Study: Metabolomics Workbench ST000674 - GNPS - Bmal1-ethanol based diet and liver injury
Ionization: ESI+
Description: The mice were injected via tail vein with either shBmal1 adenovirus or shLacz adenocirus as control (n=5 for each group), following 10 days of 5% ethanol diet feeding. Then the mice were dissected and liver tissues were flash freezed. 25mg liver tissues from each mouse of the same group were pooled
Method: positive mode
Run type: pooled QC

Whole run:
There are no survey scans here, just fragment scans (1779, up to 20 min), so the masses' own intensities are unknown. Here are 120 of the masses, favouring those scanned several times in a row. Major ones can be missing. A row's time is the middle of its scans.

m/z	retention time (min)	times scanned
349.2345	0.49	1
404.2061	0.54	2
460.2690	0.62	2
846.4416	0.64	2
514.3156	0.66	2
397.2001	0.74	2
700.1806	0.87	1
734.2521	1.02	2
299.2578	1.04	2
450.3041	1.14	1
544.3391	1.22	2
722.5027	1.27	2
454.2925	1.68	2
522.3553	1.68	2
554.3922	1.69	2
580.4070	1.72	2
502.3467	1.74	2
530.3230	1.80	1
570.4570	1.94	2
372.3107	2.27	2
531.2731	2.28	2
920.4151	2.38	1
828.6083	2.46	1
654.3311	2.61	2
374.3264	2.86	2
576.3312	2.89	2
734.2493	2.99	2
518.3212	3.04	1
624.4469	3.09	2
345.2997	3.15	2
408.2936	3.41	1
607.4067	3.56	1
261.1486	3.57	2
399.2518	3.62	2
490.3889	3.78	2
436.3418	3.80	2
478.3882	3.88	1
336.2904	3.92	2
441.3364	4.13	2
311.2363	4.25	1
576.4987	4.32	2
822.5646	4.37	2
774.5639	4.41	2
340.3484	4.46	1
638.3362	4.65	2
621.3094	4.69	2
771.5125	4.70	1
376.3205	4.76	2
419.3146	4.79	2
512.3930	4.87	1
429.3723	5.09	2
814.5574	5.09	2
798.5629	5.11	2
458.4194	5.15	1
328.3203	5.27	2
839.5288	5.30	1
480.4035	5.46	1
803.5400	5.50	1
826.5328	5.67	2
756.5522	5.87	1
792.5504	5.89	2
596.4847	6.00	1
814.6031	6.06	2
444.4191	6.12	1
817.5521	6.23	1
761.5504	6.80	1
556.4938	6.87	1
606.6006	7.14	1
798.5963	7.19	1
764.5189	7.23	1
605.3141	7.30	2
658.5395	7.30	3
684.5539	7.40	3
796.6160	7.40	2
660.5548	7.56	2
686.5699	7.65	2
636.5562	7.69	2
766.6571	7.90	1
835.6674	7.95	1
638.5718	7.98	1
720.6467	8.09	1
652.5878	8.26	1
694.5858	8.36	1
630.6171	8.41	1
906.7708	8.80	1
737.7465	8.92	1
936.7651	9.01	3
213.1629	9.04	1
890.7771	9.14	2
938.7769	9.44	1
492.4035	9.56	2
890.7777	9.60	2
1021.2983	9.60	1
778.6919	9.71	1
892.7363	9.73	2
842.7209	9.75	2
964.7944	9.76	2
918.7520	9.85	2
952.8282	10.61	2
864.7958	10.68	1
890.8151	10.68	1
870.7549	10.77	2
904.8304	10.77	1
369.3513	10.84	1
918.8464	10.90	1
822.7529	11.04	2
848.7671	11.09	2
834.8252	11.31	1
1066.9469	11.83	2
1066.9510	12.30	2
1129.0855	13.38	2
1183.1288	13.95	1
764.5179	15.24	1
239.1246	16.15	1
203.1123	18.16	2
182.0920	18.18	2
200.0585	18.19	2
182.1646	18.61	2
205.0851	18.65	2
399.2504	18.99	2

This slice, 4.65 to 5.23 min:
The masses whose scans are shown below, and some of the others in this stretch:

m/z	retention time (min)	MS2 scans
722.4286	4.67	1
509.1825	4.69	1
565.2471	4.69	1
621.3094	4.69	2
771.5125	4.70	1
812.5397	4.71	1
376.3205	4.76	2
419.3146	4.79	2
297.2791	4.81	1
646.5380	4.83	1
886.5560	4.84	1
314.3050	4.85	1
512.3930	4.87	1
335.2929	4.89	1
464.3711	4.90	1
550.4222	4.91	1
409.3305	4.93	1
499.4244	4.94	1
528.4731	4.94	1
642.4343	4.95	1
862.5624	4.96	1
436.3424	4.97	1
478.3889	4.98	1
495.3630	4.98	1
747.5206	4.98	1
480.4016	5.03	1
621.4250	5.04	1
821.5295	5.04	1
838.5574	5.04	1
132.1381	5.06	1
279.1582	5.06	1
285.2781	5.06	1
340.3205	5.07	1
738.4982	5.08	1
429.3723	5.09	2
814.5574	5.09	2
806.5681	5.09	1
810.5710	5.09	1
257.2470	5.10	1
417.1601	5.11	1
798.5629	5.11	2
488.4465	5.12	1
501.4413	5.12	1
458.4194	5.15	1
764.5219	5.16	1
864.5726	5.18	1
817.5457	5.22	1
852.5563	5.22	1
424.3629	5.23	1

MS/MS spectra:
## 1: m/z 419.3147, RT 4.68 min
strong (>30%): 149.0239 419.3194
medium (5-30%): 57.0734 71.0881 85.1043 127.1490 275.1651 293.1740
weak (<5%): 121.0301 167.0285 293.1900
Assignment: Likely Diisononyl phthalate, CC(C)CCCCCCOC(=O)c1ccccc1C(=O)OCCCCCCC(C)C or a close isomer (C26H42O4, [M+H]+). Class: Benzene and substituted derivatives.
Peaks:
- 127.1490 = C9H19+
- 149.0239 = C8H5O3+
- 275.1651 = C17H23O3+
- 293.1740 = C17H25O4+
- 419.3194 = C26H43O4+ (precursor)

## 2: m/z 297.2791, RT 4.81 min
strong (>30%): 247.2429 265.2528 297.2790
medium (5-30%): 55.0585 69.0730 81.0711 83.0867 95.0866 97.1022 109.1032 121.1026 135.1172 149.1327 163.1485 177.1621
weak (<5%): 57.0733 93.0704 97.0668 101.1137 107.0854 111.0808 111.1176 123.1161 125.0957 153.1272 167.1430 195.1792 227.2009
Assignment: Composition C19H37O2+; not identified further.
Peaks:
- 81.0711 = C6H9+
- 83.0867 = C6H11+
- 93.0704 = C7H9+
- 95.0866 = C7H11+
- 97.1022 = C7H13+
- 107.0854 = C8H11+
- 111.0808 = C7H11O+
- 111.1176 = C8H15+
- 123.1161 = C9H15+
- 125.0957 = C8H13O+
- 135.1172 = C10H15+
- 149.1327 = C11H17+
- 153.1272 = C10H17O+
- 163.1485 = C12H19+
- 167.1430 = C11H19O+
- 227.2009 = C14H27O2+ loss of C5H10
- 247.2429 = C18H31+
- 265.2528 = C18H33O+ loss of CH4O
- 297.2790 = C19H37O2+ (precursor)

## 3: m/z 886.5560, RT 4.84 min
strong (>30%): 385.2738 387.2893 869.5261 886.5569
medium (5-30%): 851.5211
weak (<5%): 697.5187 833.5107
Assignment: Likely formula C50H77O10P ([M+NH4]+, ion C50H81NO10P+).
Peaks:
- 387.2893 = C25H39O3+
- 851.5211 = C50H76O9P+ loss of H2O + NH3
- 886.5569 = C50H81NO10P+ (precursor)

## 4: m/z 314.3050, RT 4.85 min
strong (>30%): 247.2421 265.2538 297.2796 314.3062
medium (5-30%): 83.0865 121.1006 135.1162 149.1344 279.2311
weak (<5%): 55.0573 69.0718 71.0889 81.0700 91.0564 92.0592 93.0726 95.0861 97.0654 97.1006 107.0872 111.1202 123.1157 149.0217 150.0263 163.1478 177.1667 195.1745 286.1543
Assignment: Likely the lipid FA 18:1 methyl ester (C19H36O2, [M+NH4]+).
Peaks:
- 81.0700 = C6H9+
- 83.0865 = C6H11+
- 95.0861 = C7H11+
- 121.1006 = C9H13+
- 135.1162 = C10H15+
- 163.1478 = C12H19+
- 247.2421 = C18H31+
- 265.2538 = C18H33O+
- 297.2796 = C19H37O2+ loss of NH3
- 314.3062 = C19H40NO2+ (precursor)

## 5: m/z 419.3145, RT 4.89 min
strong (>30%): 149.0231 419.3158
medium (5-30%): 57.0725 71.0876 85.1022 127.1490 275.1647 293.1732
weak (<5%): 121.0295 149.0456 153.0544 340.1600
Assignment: Composition C26H43O4+; not identified further. Class: Benzene and substituted derivatives.
Peaks:
- 85.1022 = C6H13+
- 127.1490 = C9H19+
- 149.0231 = C8H5O3+
- 153.0544 = C8H9O3+
- 275.1647 = C17H23O3+
- 419.3158 = C26H43O4+ (precursor)

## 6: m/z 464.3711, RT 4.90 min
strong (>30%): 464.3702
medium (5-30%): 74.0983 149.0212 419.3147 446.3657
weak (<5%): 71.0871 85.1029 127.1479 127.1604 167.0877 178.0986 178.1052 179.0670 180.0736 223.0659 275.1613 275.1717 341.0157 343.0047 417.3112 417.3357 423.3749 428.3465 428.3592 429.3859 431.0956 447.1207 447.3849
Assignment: Losses from the precursor: C2H7N to 419.3147. Small ions: 127.1479 C9H19+. No formula scored well. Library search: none.

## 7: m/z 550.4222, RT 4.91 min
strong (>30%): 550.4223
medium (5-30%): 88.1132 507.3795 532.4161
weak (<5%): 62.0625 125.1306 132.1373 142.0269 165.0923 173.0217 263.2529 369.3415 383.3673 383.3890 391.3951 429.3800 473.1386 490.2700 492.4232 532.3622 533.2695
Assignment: Losses from the precursor: H2O to 532.4161. Small ions: 165.0923 C10H13O2+, 88.1132 C5H14N+. Tentative formulas, best first: C29H61NO6P+ 0.42. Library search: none.

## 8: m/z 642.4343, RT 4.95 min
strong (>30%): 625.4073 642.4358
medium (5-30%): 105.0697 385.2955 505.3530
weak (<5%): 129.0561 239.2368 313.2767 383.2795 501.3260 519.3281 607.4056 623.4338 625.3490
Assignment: Best ion formula, uncertain: C38H60NO7+.
Peaks:
- 105.0697 = C8H9+
- 385.2955 = C22H41O5+
- 505.3530 = C30H49O6+
- 625.4073 = C38H57O7+ loss of NH3
- 642.4358 = C38H60NO7+ (precursor)
Ranked candidates for C38H56O7 [M+NH4]+:
- CCCCCCCCCCCCCCCC(=O)OCC(O)C1OC(c2ccc(C)cc2)OC2COC(c3ccc(C)cc3)OC21 (in silico) 0.10
- something else 0.90

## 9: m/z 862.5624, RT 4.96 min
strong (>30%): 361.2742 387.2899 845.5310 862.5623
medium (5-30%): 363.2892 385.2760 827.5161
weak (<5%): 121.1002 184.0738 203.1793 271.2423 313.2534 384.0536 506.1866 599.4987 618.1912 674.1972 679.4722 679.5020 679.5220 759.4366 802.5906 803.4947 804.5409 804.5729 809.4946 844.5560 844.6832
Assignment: Likely formula C48H77O10P ([M+NH4]+, ion C48H81NO10P+).
Peaks:
- 184.0738 = C5H15NO4P+
- 203.1793 = C15H23+
- 271.2423 = C20H31+
- 313.2534 = C22H33O+
- 361.2742 = C23H37O3+
- 363.2892 = C23H39O3+
- 385.2760 = C25H37O3+
- 387.2899 = C25H39O3+
- 679.5220 = C44H72O3P+
- 845.5310 = C48H78O10P+ loss of NH3
- 862.5623 = C48H81NO10P+ (precursor)

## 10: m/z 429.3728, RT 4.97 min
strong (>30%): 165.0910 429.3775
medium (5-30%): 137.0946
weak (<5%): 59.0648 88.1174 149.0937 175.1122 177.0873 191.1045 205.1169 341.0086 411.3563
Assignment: Tentative formulas, best first: C29H49O2+ 0.16. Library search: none.

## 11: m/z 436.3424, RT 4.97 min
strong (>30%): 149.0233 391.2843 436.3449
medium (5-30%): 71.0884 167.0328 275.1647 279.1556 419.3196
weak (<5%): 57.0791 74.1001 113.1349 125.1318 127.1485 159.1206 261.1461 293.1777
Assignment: Likely formula C26H42O4 ([M+NH4]+, ion C26H46NO4+). Class: Benzene and substituted derivatives. This scan alone may not settle the call.
Peaks:
- 149.0233 = C8H5O3+
- 391.2843 = C24H39O4+ loss of C2H7N
- 436.3449 = C26H46NO4+ (precursor)

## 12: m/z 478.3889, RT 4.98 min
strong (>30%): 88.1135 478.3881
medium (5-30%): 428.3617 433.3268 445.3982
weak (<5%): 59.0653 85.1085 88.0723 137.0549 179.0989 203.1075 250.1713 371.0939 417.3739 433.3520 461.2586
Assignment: Composition C29H52NO4+; not identified further. This scan alone may not settle the call.

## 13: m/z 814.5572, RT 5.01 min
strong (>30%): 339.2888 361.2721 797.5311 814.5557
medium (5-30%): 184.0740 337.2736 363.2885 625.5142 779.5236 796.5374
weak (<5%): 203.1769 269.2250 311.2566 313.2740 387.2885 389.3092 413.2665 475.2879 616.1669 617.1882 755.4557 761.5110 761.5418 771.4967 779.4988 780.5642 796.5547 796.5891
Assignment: Likely formula C44H77O10P ([M+NH4]+, ion C44H81NO10P+).
Peaks:
- 184.0740 = C5H15NO4P+
- 337.2736 = C21H37O3+
- 339.2888 = C21H39O3+
- 361.2721 = C23H37O3+
- 363.2885 = C23H39O3+
- 779.5236 = C44H76O9P+ loss of H2O + NH3
- 797.5311 = C44H78O10P+ loss of NH3
- 814.5557 = C44H81NO10P+ (precursor)

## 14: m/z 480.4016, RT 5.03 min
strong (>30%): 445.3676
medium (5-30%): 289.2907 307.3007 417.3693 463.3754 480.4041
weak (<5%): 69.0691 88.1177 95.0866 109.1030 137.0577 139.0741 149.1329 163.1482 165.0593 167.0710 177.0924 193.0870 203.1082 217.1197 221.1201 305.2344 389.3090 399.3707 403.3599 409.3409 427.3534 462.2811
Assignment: Likely formula C29H50O4 ([M+NH4]+, ion C29H54NO4+).
Peaks:
- 289.2907 = C21H37+
- 307.3007 = C21H39O+
- 445.3676 = C29H49O3+ loss of H2O + NH3
- 480.4041 = C29H54NO4+ (precursor)
Ranked candidates for C29H50O4 [M+NH4]+:
- Alpha-Tocospiro A, CC(=O)C1(O)C(C)=C(C)C(=O)C12CCC(C)(CCCC(C)CCCC(C)CCCC(C)C)O2 0.19
- CC1=C(C)C(=O)C2(CCC(C)(O)CCCC(C)CCCC(C)CCCC(C)C)OC2(C)C1=O 0.12
- CC(=O)C12OC(C)(CCCC(C)CCCC(C)CCCC(C)C)CCC1(O)C(=O)C(C)=C2C 0.07
- something else 0.62

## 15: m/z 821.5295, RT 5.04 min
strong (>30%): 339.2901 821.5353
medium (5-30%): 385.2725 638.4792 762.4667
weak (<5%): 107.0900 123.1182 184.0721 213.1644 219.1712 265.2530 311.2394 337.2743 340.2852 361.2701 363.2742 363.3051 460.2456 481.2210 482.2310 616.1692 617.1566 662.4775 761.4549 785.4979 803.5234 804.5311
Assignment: Best ion formula, uncertain: C46H78O10P+.
Peaks:
- 339.2901 = C21H39O3+
- 803.5234 = C46H76O9P+ loss of H2O
- 821.5353 = C46H78O10P+ (precursor)

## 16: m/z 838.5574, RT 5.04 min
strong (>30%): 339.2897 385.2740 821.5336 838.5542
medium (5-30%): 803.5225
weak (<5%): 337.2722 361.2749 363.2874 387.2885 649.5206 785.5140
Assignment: Best ion formula, uncertain: C46H81NO10P+.
Peaks:
- 339.2897 = C21H39O3+
- 803.5225 = C46H76O9P+ loss of H2O + NH3
- 821.5336 = C46H78O10P+ loss of NH3
- 838.5542 = C46H81NO10P+ (precursor)

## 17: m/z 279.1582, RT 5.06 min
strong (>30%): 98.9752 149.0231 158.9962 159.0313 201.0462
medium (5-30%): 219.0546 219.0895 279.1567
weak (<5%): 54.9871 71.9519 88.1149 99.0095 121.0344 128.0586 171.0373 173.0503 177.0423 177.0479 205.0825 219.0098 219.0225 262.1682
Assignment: Reads as calcium adduct ion (CaC10H27N2O4+).

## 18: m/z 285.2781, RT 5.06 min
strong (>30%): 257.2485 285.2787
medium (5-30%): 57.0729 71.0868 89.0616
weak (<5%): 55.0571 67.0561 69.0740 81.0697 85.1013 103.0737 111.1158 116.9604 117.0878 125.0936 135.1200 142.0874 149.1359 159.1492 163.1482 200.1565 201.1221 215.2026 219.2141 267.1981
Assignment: Composition C18H37O2+; not identified further. Another ion of the same compound would help confirm this.
Peaks:
- 257.2485 = C16H33O2+ loss of C2H4
- 285.2787 = C18H37O2+ (precursor)

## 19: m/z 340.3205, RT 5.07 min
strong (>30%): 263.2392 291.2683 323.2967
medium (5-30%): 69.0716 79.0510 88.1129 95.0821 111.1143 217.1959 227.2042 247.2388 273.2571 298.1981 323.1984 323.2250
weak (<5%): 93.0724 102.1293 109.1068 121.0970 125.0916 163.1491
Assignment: Losses from the precursor: NH3 to 323.2967. Tentative formulas, best first: C21H42NO2+ 0.85. Top candidate: [M+H]+ of C21H41NO2. Assuming C21H42NO2+: assigned product ions: 323.2967 C21H39O2+, 291.2683 C20H35O+, 273.2571 C20H33+, 263.2392 C18H31O+, 163.1491 C12H19+, 88.1129 C5H14N+. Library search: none.

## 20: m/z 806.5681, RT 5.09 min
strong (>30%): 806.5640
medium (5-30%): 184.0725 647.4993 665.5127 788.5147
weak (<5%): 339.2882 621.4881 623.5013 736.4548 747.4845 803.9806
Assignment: Lipid: PC 38:6 (C46H80NO8P, [M+H]+).
Peaks:
- 184.0725 = C5H15NO4P+
- 339.2882 = C21H39O3+
- 806.5640 = C46H81NO8P+ (precursor)

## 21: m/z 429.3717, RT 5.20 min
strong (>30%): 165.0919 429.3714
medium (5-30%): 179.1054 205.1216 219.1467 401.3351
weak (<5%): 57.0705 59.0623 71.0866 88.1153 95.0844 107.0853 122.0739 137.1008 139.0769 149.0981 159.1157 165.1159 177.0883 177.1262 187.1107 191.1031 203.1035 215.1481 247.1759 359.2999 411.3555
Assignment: Composition C29H49O2+; not identified further. This scan alone may not settle the call.
Peaks:
- 165.0919 = C10H13O2+
- 205.1216 = C13H17O2+
- 429.3714 = C29H49O2+ (precursor)

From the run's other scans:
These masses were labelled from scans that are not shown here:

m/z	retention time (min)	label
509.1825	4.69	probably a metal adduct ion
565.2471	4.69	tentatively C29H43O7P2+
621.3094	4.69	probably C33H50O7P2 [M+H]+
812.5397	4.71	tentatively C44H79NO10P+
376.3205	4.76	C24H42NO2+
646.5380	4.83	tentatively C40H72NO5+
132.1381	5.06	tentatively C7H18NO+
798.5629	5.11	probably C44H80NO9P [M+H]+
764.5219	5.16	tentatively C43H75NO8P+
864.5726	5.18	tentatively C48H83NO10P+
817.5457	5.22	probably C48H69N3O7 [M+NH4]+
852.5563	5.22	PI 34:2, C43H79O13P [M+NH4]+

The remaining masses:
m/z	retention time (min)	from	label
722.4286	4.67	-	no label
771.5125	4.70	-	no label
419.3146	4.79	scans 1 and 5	likely Diisononyl phthalate or an isomer, C26H42O4 [M+H]+, usually a lab contaminant
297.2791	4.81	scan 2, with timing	probably [M+H]+ of the molecule that gives 314.3050 (likely FA 18:1 methyl ester)
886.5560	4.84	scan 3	probably C50H77O10P [M+NH4]+
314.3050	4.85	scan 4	likely FA 18:1 methyl ester, C19H36O2 [M+NH4]+
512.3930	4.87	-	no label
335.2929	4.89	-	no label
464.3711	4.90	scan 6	no label
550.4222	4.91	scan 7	no label
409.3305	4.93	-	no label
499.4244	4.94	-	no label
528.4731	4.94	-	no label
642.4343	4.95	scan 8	tentatively C38H60NO7+
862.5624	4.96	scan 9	probably C48H77O10P [M+NH4]+
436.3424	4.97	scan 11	probably C26H42O4 [M+NH4]+
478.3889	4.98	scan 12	probably C29H52NO4+
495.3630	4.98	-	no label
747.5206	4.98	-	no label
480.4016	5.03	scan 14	probably C29H50O4 [M+NH4]+
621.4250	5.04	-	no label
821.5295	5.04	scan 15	tentatively C46H78O10P+
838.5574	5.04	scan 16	tentatively C46H81NO10P+
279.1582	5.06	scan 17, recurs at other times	probably a calcium adduct ion (perhaps background, or a peak's tail)
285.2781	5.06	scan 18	probably C18H37O2+
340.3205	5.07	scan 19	no label
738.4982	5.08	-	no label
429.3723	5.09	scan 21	probably C29H49O2+
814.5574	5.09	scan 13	probably C44H77O10P [M+NH4]+
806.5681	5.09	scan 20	PC 38:6, C46H80NO8P [M+H]+
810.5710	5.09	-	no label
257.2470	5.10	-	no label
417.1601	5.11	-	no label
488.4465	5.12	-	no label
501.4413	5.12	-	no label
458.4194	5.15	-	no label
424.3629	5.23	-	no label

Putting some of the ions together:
- At 4.85 min, 2 masses probably come from one molecule, likely FA 18:1 methyl ester (C19H36O2): 314.3050 [M+NH4]+ and 297.2791 [M+H]+.